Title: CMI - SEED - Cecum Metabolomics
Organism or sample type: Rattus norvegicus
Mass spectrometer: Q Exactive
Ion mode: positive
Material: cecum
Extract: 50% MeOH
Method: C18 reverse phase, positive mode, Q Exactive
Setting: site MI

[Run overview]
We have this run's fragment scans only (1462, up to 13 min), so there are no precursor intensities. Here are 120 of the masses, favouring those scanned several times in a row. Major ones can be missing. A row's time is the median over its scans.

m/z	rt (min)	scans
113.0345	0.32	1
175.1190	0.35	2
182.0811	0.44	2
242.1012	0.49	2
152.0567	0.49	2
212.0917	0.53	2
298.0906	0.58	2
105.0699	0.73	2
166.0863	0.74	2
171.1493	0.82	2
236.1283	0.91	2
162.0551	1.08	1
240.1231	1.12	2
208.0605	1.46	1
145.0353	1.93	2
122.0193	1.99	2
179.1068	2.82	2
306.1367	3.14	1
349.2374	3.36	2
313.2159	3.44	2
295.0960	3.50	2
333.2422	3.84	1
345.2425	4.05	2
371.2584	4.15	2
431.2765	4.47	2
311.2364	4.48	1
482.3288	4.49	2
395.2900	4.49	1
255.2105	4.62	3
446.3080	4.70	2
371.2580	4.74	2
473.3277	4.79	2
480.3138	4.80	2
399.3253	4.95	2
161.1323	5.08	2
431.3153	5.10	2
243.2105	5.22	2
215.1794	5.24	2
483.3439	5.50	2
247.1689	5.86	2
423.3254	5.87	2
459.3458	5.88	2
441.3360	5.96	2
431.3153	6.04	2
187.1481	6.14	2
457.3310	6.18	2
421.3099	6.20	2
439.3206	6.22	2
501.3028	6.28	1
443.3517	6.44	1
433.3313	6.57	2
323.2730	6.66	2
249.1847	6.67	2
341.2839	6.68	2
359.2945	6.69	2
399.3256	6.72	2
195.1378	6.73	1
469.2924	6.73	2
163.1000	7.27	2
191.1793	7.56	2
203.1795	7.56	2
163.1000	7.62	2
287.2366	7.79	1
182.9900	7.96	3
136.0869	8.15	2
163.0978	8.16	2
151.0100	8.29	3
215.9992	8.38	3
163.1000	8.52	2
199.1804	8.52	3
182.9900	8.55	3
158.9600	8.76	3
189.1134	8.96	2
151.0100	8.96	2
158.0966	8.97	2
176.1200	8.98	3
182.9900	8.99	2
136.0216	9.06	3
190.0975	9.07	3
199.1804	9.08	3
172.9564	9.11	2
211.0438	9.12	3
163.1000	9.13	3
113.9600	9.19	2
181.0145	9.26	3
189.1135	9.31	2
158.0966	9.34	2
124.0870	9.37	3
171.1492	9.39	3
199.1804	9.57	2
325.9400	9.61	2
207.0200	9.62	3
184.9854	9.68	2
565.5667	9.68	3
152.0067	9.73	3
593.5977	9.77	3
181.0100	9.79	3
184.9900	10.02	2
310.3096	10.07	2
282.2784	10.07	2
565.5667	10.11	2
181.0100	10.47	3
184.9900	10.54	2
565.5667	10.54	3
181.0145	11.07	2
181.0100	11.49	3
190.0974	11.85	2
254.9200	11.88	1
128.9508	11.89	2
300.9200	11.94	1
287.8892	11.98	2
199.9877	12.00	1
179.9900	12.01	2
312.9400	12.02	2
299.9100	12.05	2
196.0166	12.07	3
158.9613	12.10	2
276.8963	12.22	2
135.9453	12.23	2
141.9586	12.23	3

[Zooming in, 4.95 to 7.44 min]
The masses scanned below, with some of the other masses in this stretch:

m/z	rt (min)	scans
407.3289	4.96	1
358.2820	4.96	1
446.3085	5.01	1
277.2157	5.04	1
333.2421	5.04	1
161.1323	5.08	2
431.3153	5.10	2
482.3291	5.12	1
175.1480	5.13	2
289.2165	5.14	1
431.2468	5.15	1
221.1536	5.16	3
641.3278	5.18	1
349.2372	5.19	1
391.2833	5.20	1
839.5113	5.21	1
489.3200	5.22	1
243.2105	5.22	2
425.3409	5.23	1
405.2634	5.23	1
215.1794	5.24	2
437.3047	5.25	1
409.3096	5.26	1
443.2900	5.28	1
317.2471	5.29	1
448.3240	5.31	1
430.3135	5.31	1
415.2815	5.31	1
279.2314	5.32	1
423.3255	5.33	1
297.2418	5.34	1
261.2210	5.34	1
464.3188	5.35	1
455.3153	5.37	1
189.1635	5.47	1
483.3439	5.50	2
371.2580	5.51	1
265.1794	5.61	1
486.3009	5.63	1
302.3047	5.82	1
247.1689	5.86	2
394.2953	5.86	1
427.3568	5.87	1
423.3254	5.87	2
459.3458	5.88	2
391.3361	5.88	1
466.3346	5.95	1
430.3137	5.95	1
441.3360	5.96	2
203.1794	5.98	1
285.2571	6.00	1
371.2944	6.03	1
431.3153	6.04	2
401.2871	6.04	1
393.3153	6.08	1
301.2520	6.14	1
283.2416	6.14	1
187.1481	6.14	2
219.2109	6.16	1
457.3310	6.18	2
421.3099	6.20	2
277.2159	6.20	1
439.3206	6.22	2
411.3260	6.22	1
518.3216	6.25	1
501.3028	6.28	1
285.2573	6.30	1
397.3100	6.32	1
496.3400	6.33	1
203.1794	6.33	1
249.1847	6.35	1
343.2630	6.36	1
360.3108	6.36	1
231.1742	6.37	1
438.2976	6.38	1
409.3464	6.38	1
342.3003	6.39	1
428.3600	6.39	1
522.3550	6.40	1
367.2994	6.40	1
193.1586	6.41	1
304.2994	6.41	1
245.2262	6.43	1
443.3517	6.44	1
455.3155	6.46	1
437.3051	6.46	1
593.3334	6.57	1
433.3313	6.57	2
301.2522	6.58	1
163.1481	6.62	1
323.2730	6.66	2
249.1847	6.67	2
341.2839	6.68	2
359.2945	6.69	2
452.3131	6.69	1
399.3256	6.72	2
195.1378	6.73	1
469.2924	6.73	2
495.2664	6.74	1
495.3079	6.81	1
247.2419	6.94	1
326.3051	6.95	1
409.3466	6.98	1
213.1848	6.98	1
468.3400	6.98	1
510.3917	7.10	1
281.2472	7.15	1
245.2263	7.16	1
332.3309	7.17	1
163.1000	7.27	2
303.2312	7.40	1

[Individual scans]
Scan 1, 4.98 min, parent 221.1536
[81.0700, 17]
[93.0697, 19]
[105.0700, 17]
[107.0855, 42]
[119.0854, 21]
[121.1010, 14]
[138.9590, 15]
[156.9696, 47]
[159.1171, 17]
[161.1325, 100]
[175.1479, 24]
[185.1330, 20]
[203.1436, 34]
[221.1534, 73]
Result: Likely formula C14H20O2 ([M+H]+, ion C14H21O2+).
Assigned peaks:
81.0700 C6H9+
93.0697 C7H9+
105.0700 C8H9+
107.0855 C8H11+
119.0854 C9H11+
121.1010 C9H13+
159.1171 C12H15+ loss of C2H6O2
161.1325 C12H17+ loss of C2H4O2
175.1479 C13H19+ loss of CH2O2
185.1330 C14H17+ loss of 2 H2O
203.1436 C14H19O+ loss of H2O
221.1534 precursor

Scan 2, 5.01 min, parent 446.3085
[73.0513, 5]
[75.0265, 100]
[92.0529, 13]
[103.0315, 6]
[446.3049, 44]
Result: Tentatively COC12CCC(c3ccoc3)C1(C)CCC1C2CCC2CC(SCCCN)CCC21C (C27H43NO2S, [M+H]+).
Structure candidates for C27H43NO2S [M+H]+, most likely first:
COC12CCC(c3ccoc3)C1(C)CCC1C2CCC2CC(SCCCN)CCC21C 51%
CNC(C)CSC1CCC2(C)C(CCC3C2CCC2(C)C(C4=CC(=O)OC4)CCC32)C1 7%
other 42%
Assigned peaks:
75.0265 C3H7S+
92.0529 C3H10NS+
446.3049 precursor

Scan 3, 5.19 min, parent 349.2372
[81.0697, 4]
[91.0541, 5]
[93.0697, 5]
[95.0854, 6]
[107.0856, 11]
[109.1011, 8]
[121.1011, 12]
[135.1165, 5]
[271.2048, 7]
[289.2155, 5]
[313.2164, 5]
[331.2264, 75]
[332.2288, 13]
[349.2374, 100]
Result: Likely formula C21H32O4 ([M+H]+, ion C21H33O4+). Likely class: Prenol lipids.
Structure candidates for C21H32O4 [M+H]+, most likely first:
Alfadolone, CC12CC(=O)C3C(CCC4CC(O)CCC43C)C1CCC2C(=O)CO 40%
CC(=O)C1(O)CCC2C3CCC4CC(O)CCC4(C)C3C(=O)CC21C 6%
other 54%
Assigned peaks:
81.0697 C6H9+
91.0541 C7H7+
93.0697 C7H9+
95.0854 C7H11+
107.0856 C8H11+
109.1011 C8H13+
121.1011 C9H13+
135.1165 C10H15+
271.2048 C19H27O+ loss of C2H6O3
289.2155 C19H29O2+ loss of C2H4O2
313.2164 C21H29O2+ loss of 2 H2O
331.2264 C21H31O3+ loss of H2O
349.2374 precursor

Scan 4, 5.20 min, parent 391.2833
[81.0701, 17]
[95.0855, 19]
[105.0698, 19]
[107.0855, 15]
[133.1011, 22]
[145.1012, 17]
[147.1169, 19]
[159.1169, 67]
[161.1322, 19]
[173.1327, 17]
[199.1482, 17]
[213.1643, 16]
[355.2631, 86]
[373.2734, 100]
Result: Likely formula C24H38O4 ([M+H]+, ion C24H39O4+). Likely class: Steroids and steroid derivatives.
Structure candidates for C24H38O4 [M+H]+, most likely first:
CC(CCC(=O)O)C1CCC2C3CC(=O)C4CC(O)CCC4(C)C3CCC12C 9%
3beta,7beta-Dihydroxychol-5-en-24-oic Acid, CC(CCC(=O)O)C1CCC2C3C(O)C=C4CC(O)CCC4(C)C3CCC12C 5%
other 86%
Assigned peaks:
81.0701 C6H9+
95.0855 C7H11+
105.0698 C8H9+
107.0855 C8H11+
133.1011 C10H13+
145.1012 C11H13+
147.1169 C11H15+
159.1169 C12H15+
161.1322 C12H17+
173.1327 C13H17+
199.1482 C15H19+
213.1643 C16H21+
355.2631 C24H35O2+ loss of 2 H2O
373.2734 C24H37O3+ loss of H2O

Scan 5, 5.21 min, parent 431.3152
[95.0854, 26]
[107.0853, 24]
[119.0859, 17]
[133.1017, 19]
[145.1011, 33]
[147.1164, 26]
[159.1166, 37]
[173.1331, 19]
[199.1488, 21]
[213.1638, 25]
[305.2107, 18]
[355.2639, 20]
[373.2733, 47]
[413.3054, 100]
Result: Composition C27H43O4+; not identified further. Likely class: Steroids and steroid derivatives.
Assigned peaks:
95.0854 C7H11+
107.0853 C8H11+
119.0859 C9H11+
133.1017 C10H13+
145.1011 C11H13+
147.1164 C11H15+
159.1166 C12H15+
173.1331 C13H17+
199.1488 C15H19+
213.1638 C16H21+
305.2107 C19H29O3+
355.2639 C24H35O2+ loss of C3H8O2
373.2733 C24H37O3+ loss of C3H6O
413.3054 C27H41O3+ loss of H2O

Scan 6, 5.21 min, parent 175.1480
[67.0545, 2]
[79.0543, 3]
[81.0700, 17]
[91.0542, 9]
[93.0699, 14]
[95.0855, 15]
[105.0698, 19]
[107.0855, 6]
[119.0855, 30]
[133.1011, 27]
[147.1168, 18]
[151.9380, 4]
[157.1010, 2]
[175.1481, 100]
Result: Composition C13H19+; not identified further.
Structure candidates for C13H20O [M+H-H2O]+, most likely first:
2,5,5-trimethyl-1,3,6,7-tetrahydronaphthalen-2-ol, CC1(O)CC=C2C(=CCCC2(C)C)C1 12%
CC1=CC2=CC(O)CC(C)(C)C2CC1 (in silico) 3%
other 85%
Assigned peaks:
67.0545 C5H7+
79.0543 C6H7+ loss of C7H12
81.0700 C6H9+ loss of C7H10
91.0542 C7H7+ loss of C6H12
93.0699 C7H9+ loss of C6H10
95.0855 C7H11+ loss of C6H8
105.0698 C8H9+ loss of C5H10
107.0855 C8H11+ loss of C5H8
119.0855 C9H11+ loss of C4H8
133.1011 C10H13+ loss of C3H6
147.1168 C11H15+ loss of C2H4
175.1481 precursor

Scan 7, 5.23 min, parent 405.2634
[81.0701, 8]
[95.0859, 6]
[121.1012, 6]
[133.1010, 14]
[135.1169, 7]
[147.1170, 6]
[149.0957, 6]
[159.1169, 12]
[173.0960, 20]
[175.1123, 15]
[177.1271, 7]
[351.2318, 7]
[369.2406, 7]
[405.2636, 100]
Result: Likely formula C24H36O5 ([M+H]+, ion C24H37O5+). Likely class: Steroids and steroid derivatives.
Assigned peaks:
81.0701 C6H9+
95.0859 C7H11+
121.1012 C9H13+
133.1010 C10H13+
135.1169 C10H15+
147.1170 C11H15+
149.0957 C10H13O+
159.1169 C12H15+
173.0960 C12H13O+
175.1123 C12H15O+
177.1271 C12H17O+
351.2318 C24H31O2+ loss of 3 H2O
405.2636 precursor

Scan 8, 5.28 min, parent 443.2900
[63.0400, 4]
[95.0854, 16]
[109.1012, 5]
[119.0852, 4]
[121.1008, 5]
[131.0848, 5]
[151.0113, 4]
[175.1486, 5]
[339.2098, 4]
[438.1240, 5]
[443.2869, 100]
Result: Small ions: 121.1008 C9H13+, 119.0852 C9H11+, 109.1012 C8H13+, 95.0854 C7H11+. Formula: undetermined. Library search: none.

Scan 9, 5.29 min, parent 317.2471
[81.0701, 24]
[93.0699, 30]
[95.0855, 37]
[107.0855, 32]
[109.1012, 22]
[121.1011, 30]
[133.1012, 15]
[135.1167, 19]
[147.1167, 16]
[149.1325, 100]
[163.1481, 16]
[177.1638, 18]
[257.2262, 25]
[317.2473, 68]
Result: Composition C21H33O2+; not identified further.
Assigned peaks:
81.0701 C6H9+
93.0699 C7H9+
95.0855 C7H11+
107.0855 C8H11+
109.1012 C8H13+
121.1011 C9H13+
133.1012 C10H13+
135.1167 C10H15+
147.1167 C11H15+
149.1325 C11H17+
163.1481 C12H19+
177.1638 C13H21+
257.2262 C19H29+ loss of C2H4O2
317.2473 precursor

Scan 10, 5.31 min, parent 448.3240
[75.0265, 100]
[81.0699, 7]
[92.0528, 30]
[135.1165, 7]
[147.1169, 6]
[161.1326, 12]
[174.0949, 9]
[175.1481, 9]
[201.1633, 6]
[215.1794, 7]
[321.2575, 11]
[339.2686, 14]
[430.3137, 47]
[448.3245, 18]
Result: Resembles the [M+H-H2O]+ spectrum of Met-CDCA (CSCCC(NC(=O)CCC(C)C1CCC2C3C(O)CC4CC(O)CCC4(C)C3CCC12C)C(=O)O, m/z 506.3299); the precursor differs by -C2H2O2. That gives C27H46NO2S+. Treat the relationship as a lead only.
Assigned peaks:
75.0265 C3H7S+
81.0699 C6H9+
92.0528 C3H10NS+
135.1165 C10H15+
147.1169 C11H15+
161.1326 C12H17+
174.0949 C8H16NOS+
175.1481 C13H19+
201.1633 C15H21+
215.1794 C16H23+
321.2575 C24H33+
339.2686 C24H35O+
430.3137 C27H44NOS+ loss of H2O
448.3245 precursor

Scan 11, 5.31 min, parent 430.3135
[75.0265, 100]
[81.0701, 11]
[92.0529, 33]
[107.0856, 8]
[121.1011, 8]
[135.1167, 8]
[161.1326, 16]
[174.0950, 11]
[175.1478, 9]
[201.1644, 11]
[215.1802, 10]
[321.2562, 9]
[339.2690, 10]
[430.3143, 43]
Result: Tentative composition C27H44NOS+.
Assigned peaks:
75.0265 C3H7S+
81.0701 C6H9+
92.0529 C3H10NS+
107.0856 C8H11+
121.1011 C9H13+
135.1167 C10H15+
161.1326 C12H17+
174.0950 C8H16NOS+
175.1478 C13H19+
201.1644 C15H21+
215.1802 C16H23+
339.2690 C24H35O+ loss of C3H9NS
430.3143 precursor

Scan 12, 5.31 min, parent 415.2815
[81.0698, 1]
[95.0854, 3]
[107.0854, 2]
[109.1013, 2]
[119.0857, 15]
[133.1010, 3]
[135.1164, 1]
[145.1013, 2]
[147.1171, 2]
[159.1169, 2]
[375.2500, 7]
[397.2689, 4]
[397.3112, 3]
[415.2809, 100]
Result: Likely formula C24H40O4 ([M+Na]+, ion C24H40NaO4+). Likely class: Steroids and steroid derivatives.
Structure candidates for C24H40O4 [M+Na]+, most likely first:
3-keto Petromyzonol, CC(CCCO)C1CCC2C3C(O)CC4CC(=O)CCC4(C)C3CC(O)C12C 6%
Deoxycholic acid, CC(CCC(=O)O)C1CCC2C3CCC4CC(O)CCC4(C)C3CC(O)C12C 5%
CC(CCC(=O)O)C1CCC2C3CCC4CC(O)CCC4(C)C3C(O)CC12C 3%
other 86%
Assigned peaks:
81.0698 C6H9+
95.0854 C7H11+
107.0854 C8H11+
109.1013 C8H13+
119.0857 C9H11+
133.1010 C10H13+
135.1164 C10H15+
145.1013 C11H13+
147.1171 C11H15+
159.1169 C12H15+
375.2500 C21H36NaO4+ loss of C3H4
415.2809 precursor

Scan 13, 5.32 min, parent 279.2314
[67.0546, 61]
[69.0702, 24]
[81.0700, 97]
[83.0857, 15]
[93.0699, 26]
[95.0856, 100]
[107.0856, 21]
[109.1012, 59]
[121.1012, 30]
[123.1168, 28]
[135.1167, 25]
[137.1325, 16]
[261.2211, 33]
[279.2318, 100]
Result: Composition C18H31O2+; not identified further. Likely class: Fatty Acyls.
Assigned peaks:
67.0546 C5H7+
69.0702 C5H9+
81.0700 C6H9+
83.0857 C6H11+
93.0699 C7H9+
95.0856 C7H11+
107.0856 C8H11+
109.1012 C8H13+
121.1012 C9H13+
123.1168 C9H15+
135.1167 C10H15+
137.1325 C10H17+
261.2211 C18H29O+ loss of H2O
279.2318 precursor

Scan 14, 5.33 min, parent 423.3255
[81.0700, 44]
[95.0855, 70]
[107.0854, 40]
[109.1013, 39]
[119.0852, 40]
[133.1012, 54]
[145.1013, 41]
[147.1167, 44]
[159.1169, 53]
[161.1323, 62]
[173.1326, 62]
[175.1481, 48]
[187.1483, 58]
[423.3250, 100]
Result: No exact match. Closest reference: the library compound, CC(=CCCC(C)C1CCC2(C)C3=CCC4C(C)(C)C(=O)CCC4(C)C3CCC12C)C(=O)O ([M+H-H2O]+ 437.3414), shifted by -14.0157 (-CH2). That gives C29H43O2+. The scaffold is a hypothesis.
Assigned peaks:
81.0700 C6H9+
95.0855 C7H11+
107.0854 C8H11+
109.1013 C8H13+
119.0852 C9H11+
133.1012 C10H13+
145.1013 C11H13+
147.1167 C11H15+
159.1169 C12H15+
161.1323 C12H17+
173.1326 C13H17+
175.1481 C13H19+
187.1483 C14H19+
423.3250 precursor

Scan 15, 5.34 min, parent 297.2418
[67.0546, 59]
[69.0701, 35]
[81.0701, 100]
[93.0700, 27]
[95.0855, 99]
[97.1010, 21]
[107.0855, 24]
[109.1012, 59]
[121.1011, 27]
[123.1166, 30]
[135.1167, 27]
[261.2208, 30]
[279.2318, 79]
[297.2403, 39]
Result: Composition C18H33O3+; not identified further.
Assigned peaks:
67.0546 C5H7+
69.0701 C5H9+
81.0701 C6H9+
93.0700 C7H9+
95.0855 C7H11+
97.1010 C7H13+
107.0855 C8H11+
109.1012 C8H13+
121.1011 C9H13+
123.1166 C9H15+
135.1167 C10H15+
261.2208 C18H29O+ loss of 2 H2O
279.2318 C18H31O2+ loss of H2O
297.2403 precursor

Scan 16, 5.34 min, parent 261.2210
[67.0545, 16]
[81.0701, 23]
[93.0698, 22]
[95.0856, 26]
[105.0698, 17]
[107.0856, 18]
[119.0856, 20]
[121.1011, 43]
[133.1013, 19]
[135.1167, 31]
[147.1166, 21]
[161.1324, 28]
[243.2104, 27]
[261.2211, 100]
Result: Composition C18H29O+; not identified further.
Assigned peaks:
67.0545 C5H7+
81.0701 C6H9+
93.0698 C7H9+
95.0856 C7H11+
105.0698 C8H9+
107.0856 C8H11+
119.0856 C9H11+
121.1011 C9H13+
133.1013 C10H13+
135.1167 C10H15+
147.1166 C11H15+
161.1324 C12H17+
243.2104 C18H27+ loss of H2O
261.2211 precursor

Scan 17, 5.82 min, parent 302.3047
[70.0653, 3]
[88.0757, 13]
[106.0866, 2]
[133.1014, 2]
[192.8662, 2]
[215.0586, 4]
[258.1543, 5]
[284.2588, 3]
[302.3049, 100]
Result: Composition C18H40NO2+; not identified further.
Assigned peaks:
70.0653 C4H8N+
88.0757 C4H10NO+
106.0866 C4H12NO2+
302.3049 precursor

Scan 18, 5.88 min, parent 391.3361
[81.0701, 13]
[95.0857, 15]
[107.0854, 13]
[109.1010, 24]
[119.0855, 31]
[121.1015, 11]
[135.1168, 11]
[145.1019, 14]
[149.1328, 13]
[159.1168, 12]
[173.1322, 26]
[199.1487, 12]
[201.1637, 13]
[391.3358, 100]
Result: Composition C29H43+; not identified further. Another ion of the same compound would help confirm this.
Assigned peaks:
81.0701 C6H9+
95.0857 C7H11+
107.0854 C8H11+
109.1010 C8H13+
119.0855 C9H11+
121.1015 C9H13+
135.1168 C10H15+
145.1019 C11H13+
149.1328 C11H17+
159.1168 C12H15+
173.1322 C13H17+
199.1487 C15H19+
201.1637 C15H21+
391.3358 precursor

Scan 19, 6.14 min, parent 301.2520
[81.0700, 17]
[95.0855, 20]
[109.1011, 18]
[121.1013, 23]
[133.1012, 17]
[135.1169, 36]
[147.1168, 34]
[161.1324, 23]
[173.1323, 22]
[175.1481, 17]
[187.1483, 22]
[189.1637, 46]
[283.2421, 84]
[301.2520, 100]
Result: Composition C21H33O+; not identified further. Likely class: Steroids and steroid derivatives.
Assigned peaks:
81.0700 C6H9+
95.0855 C7H11+
109.1011 C8H13+
121.1013 C9H13+
133.1012 C10H13+
135.1169 C10H15+
147.1168 C11H15+
161.1324 C12H17+
173.1323 C13H17+
175.1481 C13H19+
187.1483 C14H19+
189.1637 C14H21+
283.2421 C21H31+ loss of H2O
301.2520 precursor

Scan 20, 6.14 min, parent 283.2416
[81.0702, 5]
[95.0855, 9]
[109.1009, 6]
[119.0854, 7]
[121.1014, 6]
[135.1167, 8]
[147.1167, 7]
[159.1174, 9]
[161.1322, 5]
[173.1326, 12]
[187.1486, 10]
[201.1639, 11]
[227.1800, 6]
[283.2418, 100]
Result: Composition C21H31+; not identified further.
Structure candidates for C21H34O2 [M+H-2H2O]+, most likely first:
C=CC1CCC2C3C(O)CC4CC(O)CCC4(C)C3CCC12C 16%
C=CC1CCC2C3CCC4CC(O)CCC4(C)C3CC(O)C12C 9%
other 75%
Assigned peaks:
81.0702 C6H9+
95.0855 C7H11+
109.1009 C8H13+
119.0854 C9H11+
121.1014 C9H13+
135.1167 C10H15+
147.1167 C11H15+
159.1174 C12H15+
161.1322 C12H17+
173.1326 C13H17+
187.1486 C14H19+ loss of C7H12
201.1639 C15H21+ loss of C6H10
227.1800 C17H23+ loss of C4H8
283.2418 precursor

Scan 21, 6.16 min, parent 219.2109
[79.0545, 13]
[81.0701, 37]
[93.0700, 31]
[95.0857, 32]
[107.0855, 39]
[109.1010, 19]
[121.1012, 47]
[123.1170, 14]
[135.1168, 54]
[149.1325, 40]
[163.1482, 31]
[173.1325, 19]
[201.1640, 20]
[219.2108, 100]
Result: Composition C16H27+; not identified further.
Assigned peaks:
79.0545 C6H7+
81.0701 C6H9+
93.0700 C7H9+
95.0857 C7H11+
107.0855 C8H11+
109.1010 C8H13+
121.1012 C9H13+ loss of C7H14
123.1170 C9H15+ loss of C7H12
135.1168 C10H15+ loss of C6H12
149.1325 C11H17+ loss of C5H10
163.1482 C12H19+ loss of C4H8
219.2108 precursor

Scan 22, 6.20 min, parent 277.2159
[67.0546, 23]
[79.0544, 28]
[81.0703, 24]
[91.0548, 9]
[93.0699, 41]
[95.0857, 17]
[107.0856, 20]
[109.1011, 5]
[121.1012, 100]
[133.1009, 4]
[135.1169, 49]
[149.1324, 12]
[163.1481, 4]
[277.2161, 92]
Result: Composition C18H29O2+; not identified further. Likely class: Fatty Acyls.
Assigned peaks:
67.0546 C5H7+
79.0544 C6H7+
81.0703 C6H9+
91.0548 C7H7+
93.0699 C7H9+
95.0857 C7H11+
107.0856 C8H11+
109.1011 C8H13+
121.1012 C9H13+
135.1169 C10H15+
149.1324 C11H17+
277.2161 precursor

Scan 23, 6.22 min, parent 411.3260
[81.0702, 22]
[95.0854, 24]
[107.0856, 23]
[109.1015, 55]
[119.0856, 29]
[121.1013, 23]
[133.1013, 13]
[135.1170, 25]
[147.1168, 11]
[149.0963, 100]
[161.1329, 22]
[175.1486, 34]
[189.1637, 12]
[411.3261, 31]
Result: Composition C28H43O2+; not identified further.
Assigned peaks:
81.0702 C6H9+
95.0854 C7H11+
107.0856 C8H11+
109.1015 C8H13+
119.0856 C9H11+
121.1013 C9H13+
133.1013 C10H13+
135.1170 C10H15+
147.1168 C11H15+
149.0963 C10H13O+
161.1329 C12H17+
175.1486 C13H19+
189.1637 C14H21+
411.3261 precursor

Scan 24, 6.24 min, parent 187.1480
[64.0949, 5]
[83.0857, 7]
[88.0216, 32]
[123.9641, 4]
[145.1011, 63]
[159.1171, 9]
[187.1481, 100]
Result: Composition C14H19+; not identified further.
Assigned peaks:
83.0857 C6H11+
145.1011 C11H13+ loss of C3H6
159.1171 C12H15+ loss of C2H4
187.1481 precursor

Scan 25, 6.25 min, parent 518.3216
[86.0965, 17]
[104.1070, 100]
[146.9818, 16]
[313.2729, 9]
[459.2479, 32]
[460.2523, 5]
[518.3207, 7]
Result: Lipid LPC 16:0 (C24H50NO7P, [M+Na]+), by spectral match. (lysophosphatidylcholine).
Assigned peaks:
86.0965 C5H12N+
104.1070 C5H14NO+
146.9818 C2H5NaO4P+
313.2729 C19H37O3+
459.2479 C21H41NaO7P+ loss of C3H9N
518.3207 precursor

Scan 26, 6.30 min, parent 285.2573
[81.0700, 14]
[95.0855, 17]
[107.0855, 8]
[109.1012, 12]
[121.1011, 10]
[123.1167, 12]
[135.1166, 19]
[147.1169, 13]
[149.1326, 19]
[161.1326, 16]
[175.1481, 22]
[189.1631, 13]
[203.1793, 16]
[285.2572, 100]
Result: Composition C21H33+; not identified further. Likely class: Steroids and steroid derivatives.
Structure candidates, most likely first:
pregnanediol, CC(O)C1CCC2C3CCC4CC(O)CCC4(C)C3CCC12C as [M+H-2H2O]+ 46%
5alpha-pregnene-3beta-ol, C=CC1CCC2C3CCC4CC(O)CCC4(C)C3CCC12C as [M+H-H2O]+ 4%
other 50%
Assigned peaks:
81.0700 C6H9+
95.0855 C7H11+
107.0855 C8H11+
109.1012 C8H13+
121.1011 C9H13+
123.1167 C9H15+
135.1166 C10H15+
147.1169 C11H15+
149.1326 C11H17+
161.1326 C12H17+
175.1481 C13H19+
189.1631 C14H21+ loss of C7H12
203.1793 C15H23+ loss of C6H10
285.2572 precursor

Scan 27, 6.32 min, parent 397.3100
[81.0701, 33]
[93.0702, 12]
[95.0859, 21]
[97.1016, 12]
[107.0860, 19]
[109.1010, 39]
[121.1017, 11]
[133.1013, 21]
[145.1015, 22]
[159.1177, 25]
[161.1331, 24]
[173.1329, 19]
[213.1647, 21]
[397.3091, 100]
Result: Composition C27H41O2+; not identified further. Likely class: Steroids and steroid derivatives.
Structure candidates, most likely first:
3beta,7alpha-Dihydroxy-5-cholestenoate, CC(CCCC(C)C1CCC2C3C(O)C=C4CC(O)CCC4(C)C3CCC12C)C(=O)O as [M+H-2H2O]+ 22%
CC(CCCC(C)C1CCC2C3C=CC4=CC(O)CCC4(C)C3CCC12C)C(=O)O as [M+H-H2O]+ 4%
3beta,4beta-dihydroxycholest-5-en-26-oate, CC(CCCC(C)C1CCC2C3CC=C4C(O)C(O)CCC4(C)C3CCC12C)C(=O)O as [M+H-2H2O]+ 4%
other 70%
Assigned peaks:
81.0701 C6H9+
93.0702 C7H9+
95.0859 C7H11+
97.1016 C7H13+
107.0860 C8H11+
109.1010 C8H13+
121.1017 C9H13+
133.1013 C10H13+
145.1015 C11H13+
159.1177 C12H15+
161.1331 C12H17+
173.1329 C13H17+
213.1647 C16H21+
397.3091 precursor

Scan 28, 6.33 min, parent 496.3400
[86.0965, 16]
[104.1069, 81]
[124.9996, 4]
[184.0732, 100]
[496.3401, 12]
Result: Elutes with scan 25, and the two masses fit one molecule, C24H50NO7P, as [M+Na]+ there and [M+H]+ here. lysophosphatidylcholine; LPC 16:0; C24H50NO7P; [M+H]+. The spectrum gives chain length, not branching or attachment site.
Assigned peaks:
86.0965 C5H12N+
104.1069 C5H14NO+
124.9996 C2H6O4P+
184.0732 C5H15NO4P+
496.3401 precursor

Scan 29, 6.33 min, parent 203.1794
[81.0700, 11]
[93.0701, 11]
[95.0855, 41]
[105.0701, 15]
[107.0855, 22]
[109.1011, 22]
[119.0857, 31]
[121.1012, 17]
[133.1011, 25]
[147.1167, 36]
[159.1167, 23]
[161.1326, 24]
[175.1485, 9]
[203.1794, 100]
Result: Composition C15H23+; not identified further.
Assigned peaks:
81.0700 C6H9+
93.0701 C7H9+
95.0855 C7H11+
105.0701 C8H9+ loss of C7H14
107.0855 C8H11+ loss of C7H12
109.1011 C8H13+ loss of C7H10
119.0857 C9H11+ loss of C6H12
121.1012 C9H13+ loss of C6H10
133.1011 C10H13+ loss of C5H10
147.1167 C11H15+ loss of C4H8
159.1167 C12H15+ loss of C3H8
161.1326 C12H17+ loss of C3H6
175.1485 C13H19+ loss of C2H4
203.1794 precursor

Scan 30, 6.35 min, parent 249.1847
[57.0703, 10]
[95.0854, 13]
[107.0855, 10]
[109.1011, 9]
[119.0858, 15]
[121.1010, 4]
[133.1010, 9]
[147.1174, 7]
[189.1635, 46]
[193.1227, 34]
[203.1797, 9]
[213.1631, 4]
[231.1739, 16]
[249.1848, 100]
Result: Composition C16H25O2+; not identified further.
Structure candidates for C16H24O2 [M+H]+, most likely first:
CC1(C)CCCC2(C)C3CC(=O)OCC3=CCC12 20%
CC1(C)CCCC2(C)C1=CCC1(C)OC(=O)CC12 16%
CC1(C)CCCC23CC24CC(=O)OC4(C)CCC13 4%
C=C1C2CCC(CC(=O)O)C23CCC(C3)C1(C)C 3%
other 57%
Assigned peaks:
57.0703 C4H9+
95.0854 C7H11+
107.0855 C8H11+
109.1011 C8H13+
119.0858 C9H11+
121.1010 C9H13+
133.1010 C10H13+
147.1174 C11H15+
189.1635 C14H21+ loss of C2H4O2
193.1227 C12H17O2+ loss of C4H8
203.1797 C15H23+ loss of CH2O2
213.1631 C16H21+ loss of 2 H2O
231.1739 C16H23O+ loss of H2O
249.1848 precursor

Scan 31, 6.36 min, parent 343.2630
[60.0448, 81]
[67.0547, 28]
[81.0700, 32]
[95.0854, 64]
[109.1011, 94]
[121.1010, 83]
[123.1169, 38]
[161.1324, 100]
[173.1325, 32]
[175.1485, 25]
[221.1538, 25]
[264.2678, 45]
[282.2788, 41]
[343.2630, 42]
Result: Composition C23H35O2+; not identified further.
Assigned peaks:
67.0547 C5H7+
81.0700 C6H9+
95.0854 C7H11+
109.1011 C8H13+
121.1010 C9H13+
123.1169 C9H15+
161.1324 C12H17+
173.1325 C13H17+
175.1485 C13H19+
221.1538 C14H21O2+
343.2630 precursor

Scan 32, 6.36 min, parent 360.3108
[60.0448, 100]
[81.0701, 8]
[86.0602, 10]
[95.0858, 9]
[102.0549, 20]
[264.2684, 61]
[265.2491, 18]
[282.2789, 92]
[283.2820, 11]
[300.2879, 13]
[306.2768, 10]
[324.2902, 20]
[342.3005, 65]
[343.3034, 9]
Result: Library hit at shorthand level: Cer 20:0;O3 | C20H41NO4 | [M+H]+. Only the total of carbons and double bonds is known. (ceramide).
Assigned peaks:
60.0448 C2H6NO+
81.0701 C6H9+
86.0602 C4H8NO+
95.0858 C7H11+
102.0549 C4H8NO2+
264.2684 C18H34N+
282.2789 C18H36NO+ loss of C2H6O3
324.2902 C20H38NO2+ loss of 2 H2O
342.3005 C20H40NO3+ loss of H2O

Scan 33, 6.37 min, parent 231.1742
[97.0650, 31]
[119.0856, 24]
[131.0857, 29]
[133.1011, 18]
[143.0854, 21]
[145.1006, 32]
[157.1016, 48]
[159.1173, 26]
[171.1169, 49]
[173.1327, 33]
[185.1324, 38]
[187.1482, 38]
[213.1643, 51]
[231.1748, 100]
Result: Composition C16H23O+; not identified further.
Assigned peaks:
97.0650 C6H9O+
119.0856 C9H11+
131.0857 C10H11+
133.1011 C10H13+ loss of C6H10O
143.0854 C11H11+ loss of C5H12O
145.1006 C11H13+ loss of C5H10O
157.1016 C12H13+ loss of C4H10O
159.1173 C12H15+ loss of C4H8O
171.1169 C13H15+ loss of C3H8O
173.1327 C13H17+ loss of C3H6O
185.1324 C14H17+ loss of C2H6O
187.1482 C14H19+ loss of C2H4O
213.1643 C16H21+ loss of H2O
231.1748 precursor

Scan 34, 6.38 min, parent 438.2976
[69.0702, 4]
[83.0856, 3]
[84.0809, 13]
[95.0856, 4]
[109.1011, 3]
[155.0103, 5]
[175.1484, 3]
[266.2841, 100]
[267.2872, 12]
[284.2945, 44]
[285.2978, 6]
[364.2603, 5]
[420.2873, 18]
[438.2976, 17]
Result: [M+H]+ of C21H44NO6P. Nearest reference: LPE O-16:1; the fit is partial. Double-bond position and branching are not determined. Belongs to ether lysophosphatidylethanolamine.
Assigned peaks:
83.0856 C6H11+
84.0809 C5H10N+
95.0856 C7H11+
155.0103 C3H8O5P+
266.2841 C18H36N+
284.2945 C18H38NO+
364.2603 C18H39NO4P+ loss of C3H6O2
420.2873 C21H43NO5P+ loss of H2O
438.2976 precursor

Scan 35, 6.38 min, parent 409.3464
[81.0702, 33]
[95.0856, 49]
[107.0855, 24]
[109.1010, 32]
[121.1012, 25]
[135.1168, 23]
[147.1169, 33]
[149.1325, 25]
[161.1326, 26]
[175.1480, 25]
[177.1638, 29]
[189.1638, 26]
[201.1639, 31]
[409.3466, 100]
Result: Level 3: related to the [M+H-H2O]+ ion of 24-oxocholesterol (LMST01010133), CC(C)C(=O)CCC(C)C1CCC2C3CC=C4CC(O)CCC4(C)C3CCC12C, with +C2H2 (+26.0157 Da). That gives C29H45O+. Most simply C2H2 more (two carbons and a double bond), position undetermined. Treat the relationship as a lead only.
Assigned peaks:
81.0702 C6H9+
95.0856 C7H11+
107.0855 C8H11+
109.1010 C8H13+
121.1012 C9H13+
135.1168 C10H15+
147.1169 C11H15+
149.1325 C11H17+
161.1326 C12H17+
175.1480 C13H19+
177.1638 C13H21+
189.1638 C14H21+
201.1639 C15H21+
409.3466 precursor

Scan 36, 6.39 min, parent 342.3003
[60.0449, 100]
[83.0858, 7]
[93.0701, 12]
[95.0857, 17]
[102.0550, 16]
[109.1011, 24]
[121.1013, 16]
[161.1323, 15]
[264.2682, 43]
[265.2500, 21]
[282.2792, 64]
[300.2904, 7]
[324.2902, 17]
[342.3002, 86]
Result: Elutes with scan 32, and the two masses fit one molecule, C20H41NO4, as [M+H]+ there and [M+H-H2O]+ here. That would make the ion C20H40NO3+.
Assigned peaks:
60.0449 C2H6NO+
83.0858 C6H11+
93.0701 C7H9+
95.0857 C7H11+
102.0550 C4H8NO2+
109.1011 C8H13+
121.1013 C9H13+
161.1323 C12H17+
264.2682 C18H34N+ loss of C2H6O3
282.2792 C18H36NO+ loss of C2H4O2
300.2904 C18H38NO2+ loss of C2H2O
324.2902 C20H38NO2+ loss of H2O
342.3002 precursor

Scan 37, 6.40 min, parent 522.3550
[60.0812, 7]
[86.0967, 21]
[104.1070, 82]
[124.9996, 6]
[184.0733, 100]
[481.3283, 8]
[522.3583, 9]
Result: Lipid: LPC 18:1 (C26H52NO7P, [M+H]+).
Assigned peaks:
60.0812 C3H10N+
86.0967 C5H12N+
104.1070 C5H14NO+
124.9996 C2H6O4P+
184.0733 C5H15NO4P+
481.3283 C24H50O7P+ loss of C2H3N
522.3583 precursor

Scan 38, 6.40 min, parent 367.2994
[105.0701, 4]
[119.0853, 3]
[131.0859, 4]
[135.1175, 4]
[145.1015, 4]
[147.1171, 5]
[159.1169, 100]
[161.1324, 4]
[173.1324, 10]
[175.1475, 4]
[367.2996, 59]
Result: Tentative composition C26H39O+.
Assigned peaks:
131.0859 C10H11+
135.1175 C10H15+
147.1171 C11H15+
159.1169 C12H15+
173.1324 C13H17+
175.1475 C13H19+
367.2996 precursor

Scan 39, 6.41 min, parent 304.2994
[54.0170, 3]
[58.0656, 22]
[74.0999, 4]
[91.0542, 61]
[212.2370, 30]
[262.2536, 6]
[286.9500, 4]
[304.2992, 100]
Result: Composition C21H38N+; not identified further. Likely class: Benzene and substituted derivatives.
Assigned peaks:
58.0656 C3H8N+
91.0542 C7H7+
212.2370 C14H30N+ loss of C7H8
262.2536 C18H32N+ loss of C3H6
304.2992 precursor

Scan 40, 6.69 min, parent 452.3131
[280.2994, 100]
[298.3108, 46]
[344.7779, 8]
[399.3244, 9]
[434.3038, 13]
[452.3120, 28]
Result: Precursor loses H2O to 434.3038. Tentative formulas, best first: C22H47NO6P+ 0.87. If right, neutral C22H46NO6P, [M+H]+. Under C22H47NO6P+: fragment formulas: 434.3038 C22H45NO5P+, 298.3108 C19H40NO+, 280.2994 C19H38N+. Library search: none.

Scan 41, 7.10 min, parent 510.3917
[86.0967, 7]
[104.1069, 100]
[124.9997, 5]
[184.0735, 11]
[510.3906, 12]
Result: [M+H]+ of LPC O-18:0, C26H56NO6P; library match, given at the level the spectrum supports. The spectrum gives chain length, not branching or attachment site. (ether lysophosphatidylcholine).
Assigned peaks:
86.0967 C5H12N+
104.1069 C5H14NO+
124.9997 C2H6O4P+
184.0735 C5H15NO4P+
510.3906 precursor

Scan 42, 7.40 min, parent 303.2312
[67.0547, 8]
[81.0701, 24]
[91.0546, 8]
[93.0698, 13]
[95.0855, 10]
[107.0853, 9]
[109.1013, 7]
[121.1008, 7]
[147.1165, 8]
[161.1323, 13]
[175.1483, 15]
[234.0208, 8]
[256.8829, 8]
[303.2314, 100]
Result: Composition C20H31O2+; not identified further. Likely class: Fatty Acyls.
Assigned peaks:
67.0547 C5H7+
81.0701 C6H9+
91.0546 C7H7+
93.0698 C7H9+
95.0855 C7H11+
107.0853 C8H11+
109.1013 C8H13+
121.1008 C9H13+
147.1165 C11H15+
161.1323 C12H17+
175.1483 C13H19+
303.2314 precursor

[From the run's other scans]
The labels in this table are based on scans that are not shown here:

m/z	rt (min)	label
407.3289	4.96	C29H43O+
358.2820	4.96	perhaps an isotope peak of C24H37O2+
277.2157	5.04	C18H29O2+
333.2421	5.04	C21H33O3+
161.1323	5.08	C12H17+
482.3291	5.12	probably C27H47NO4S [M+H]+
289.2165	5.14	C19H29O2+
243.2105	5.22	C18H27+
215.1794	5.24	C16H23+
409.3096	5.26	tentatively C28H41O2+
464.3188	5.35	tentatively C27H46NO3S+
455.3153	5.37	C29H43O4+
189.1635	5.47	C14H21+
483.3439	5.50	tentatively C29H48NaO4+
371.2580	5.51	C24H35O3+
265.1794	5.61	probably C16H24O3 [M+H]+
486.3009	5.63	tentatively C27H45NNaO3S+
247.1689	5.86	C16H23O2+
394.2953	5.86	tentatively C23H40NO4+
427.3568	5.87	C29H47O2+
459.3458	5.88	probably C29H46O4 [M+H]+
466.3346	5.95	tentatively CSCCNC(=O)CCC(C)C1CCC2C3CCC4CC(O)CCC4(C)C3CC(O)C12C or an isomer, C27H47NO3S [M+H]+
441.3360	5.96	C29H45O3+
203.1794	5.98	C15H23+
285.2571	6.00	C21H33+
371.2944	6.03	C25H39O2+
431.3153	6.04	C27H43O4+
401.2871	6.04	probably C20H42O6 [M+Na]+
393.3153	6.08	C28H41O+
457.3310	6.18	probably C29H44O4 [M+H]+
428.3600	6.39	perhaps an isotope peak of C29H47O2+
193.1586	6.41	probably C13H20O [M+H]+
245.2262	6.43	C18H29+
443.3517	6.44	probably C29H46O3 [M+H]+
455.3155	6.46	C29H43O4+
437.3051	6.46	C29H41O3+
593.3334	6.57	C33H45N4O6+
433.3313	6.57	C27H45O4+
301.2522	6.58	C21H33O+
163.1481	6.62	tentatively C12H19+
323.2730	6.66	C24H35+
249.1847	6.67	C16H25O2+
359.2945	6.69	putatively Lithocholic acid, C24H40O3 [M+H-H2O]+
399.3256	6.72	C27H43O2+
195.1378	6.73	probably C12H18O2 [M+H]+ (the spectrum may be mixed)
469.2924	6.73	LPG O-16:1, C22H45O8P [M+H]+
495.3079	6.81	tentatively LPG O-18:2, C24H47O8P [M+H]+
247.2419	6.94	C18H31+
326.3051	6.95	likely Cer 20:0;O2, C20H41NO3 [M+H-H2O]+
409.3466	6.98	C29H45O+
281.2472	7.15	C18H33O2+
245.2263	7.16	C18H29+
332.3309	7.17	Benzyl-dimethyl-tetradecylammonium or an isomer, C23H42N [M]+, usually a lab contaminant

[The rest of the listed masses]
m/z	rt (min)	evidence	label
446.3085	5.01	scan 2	tentatively COC12CCC(c3ccoc3)C1(C)CCC1C2CCC2CC(SCCCN)CCC21C, C27H43NO2S [M+H]+
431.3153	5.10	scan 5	C27H43O4+
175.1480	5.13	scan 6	C13H19+
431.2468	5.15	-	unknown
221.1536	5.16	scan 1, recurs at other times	probably C14H20O2 [M+H]+ (perhaps background, or a peak's tail)
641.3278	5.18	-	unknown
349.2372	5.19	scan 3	probably C21H32O4 [M+H]+
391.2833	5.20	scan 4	probably C24H38O4 [M+H]+
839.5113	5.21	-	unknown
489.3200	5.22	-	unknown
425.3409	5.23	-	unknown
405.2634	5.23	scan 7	probably C24H36O5 [M+H]+
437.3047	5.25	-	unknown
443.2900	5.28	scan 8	unknown
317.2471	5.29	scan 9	C21H33O2+
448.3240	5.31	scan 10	C27H46NO2S+
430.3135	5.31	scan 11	tentatively C27H44NOS+
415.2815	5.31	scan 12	probably C24H40O4 [M+Na]+
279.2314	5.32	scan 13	C18H31O2+
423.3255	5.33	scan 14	C29H43O2+
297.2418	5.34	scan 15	C18H33O3+
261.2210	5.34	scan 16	C18H29O+
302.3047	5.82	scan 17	C18H40NO2+
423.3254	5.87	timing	probably [M+H-2H2O]+ of the molecule that gives 459.3458 (C29H46O4)
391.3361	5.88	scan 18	probably C29H43+
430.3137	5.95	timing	probably [M+H-2H2O]+ of the molecule that gives 466.3346 (C27H47NO3S)
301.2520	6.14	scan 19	C21H33O+
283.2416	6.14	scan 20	C21H31+
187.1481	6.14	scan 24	C14H19+
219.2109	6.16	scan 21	C16H27+
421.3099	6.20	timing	probably [M+H-2H2O]+ of the molecule that gives 457.3310 (C29H44O4)
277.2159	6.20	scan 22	C18H29O2+
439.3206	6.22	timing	probably [M+H-H2O]+ of the molecule that gives 457.3310 (C29H44O4)
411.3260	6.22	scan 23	C28H43O2+
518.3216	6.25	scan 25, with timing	probably [M+Na]+ of the molecule that gives 496.3400 (LPC 16:0)
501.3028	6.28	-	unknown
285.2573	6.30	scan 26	C21H33+
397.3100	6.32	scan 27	C27H41O2+
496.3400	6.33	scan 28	LPC 16:0, C24H50NO7P [M+H]+
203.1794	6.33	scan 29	C15H23+
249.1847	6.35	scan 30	C16H25O2+
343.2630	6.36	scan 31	C23H35O2+
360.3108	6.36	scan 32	putatively Cer 20:0;O3, C20H41NO4 [M+H]+
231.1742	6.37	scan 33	C16H23O+
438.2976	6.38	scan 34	tentatively LPE O-16:1 or an isomer, C21H44NO6P [M+H]+
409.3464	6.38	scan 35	C29H45O+
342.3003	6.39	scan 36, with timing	probably [M+H-H2O]+ of the molecule that gives 360.3108 (putatively Cer 20:0;O3)
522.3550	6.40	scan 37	LPC 18:1, C26H52NO7P [M+H]+
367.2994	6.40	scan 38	tentatively C26H39O+
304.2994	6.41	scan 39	C21H38N+
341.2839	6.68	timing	probably [M+H-2H2O]+ of the molecule that gives 359.2945 (putatively Lithocholic acid)
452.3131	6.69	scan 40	unknown
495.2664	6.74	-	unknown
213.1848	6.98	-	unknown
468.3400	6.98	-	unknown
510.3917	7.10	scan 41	putatively LPC O-18:0, C26H56NO6P [M+H]+
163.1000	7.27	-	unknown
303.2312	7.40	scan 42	C20H31O2+

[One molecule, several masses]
- At 5.88 min, 2 masses probably come from one molecule, C29H46O4: 459.3458 [M+H]+ and 423.3254 [M+H-2H2O]+.
- At 5.95 min, 2 masses probably come from one molecule, tentatively CSCCNC(=O)CCC(C)C1CCC2C3CCC4CC(O)CCC4(C)C3CC(O)C12C or an isomer (C27H47NO3S): 466.3346 [M+H]+ and 430.3137 [M+H-2H2O]+.
- At 6.18 min, 3 masses probably come from one molecule, C29H44O4: 457.3310 [M+H]+, 439.3206 [M+H-H2O]+ and 421.3099 [M+H-2H2O]+.
- At 6.33 min, 2 masses probably come from one molecule, LPC 16:0 (C24H50NO7P): 496.3400 [M+H]+ and 518.3216 [M+Na]+.
- At 6.36 min, 2 masses probably come from one molecule, putatively Cer 20:0;O3 (C20H41NO4): 360.3108 [M+H]+ and 342.3003 [M+H-H2O]+.
- At 6.69 min, 2 masses probably come from one molecule, putatively Lithocholic acid (C24H40O3): 359.2945 [M+H-H2O]+ and 341.2839 [M+H-2H2O]+.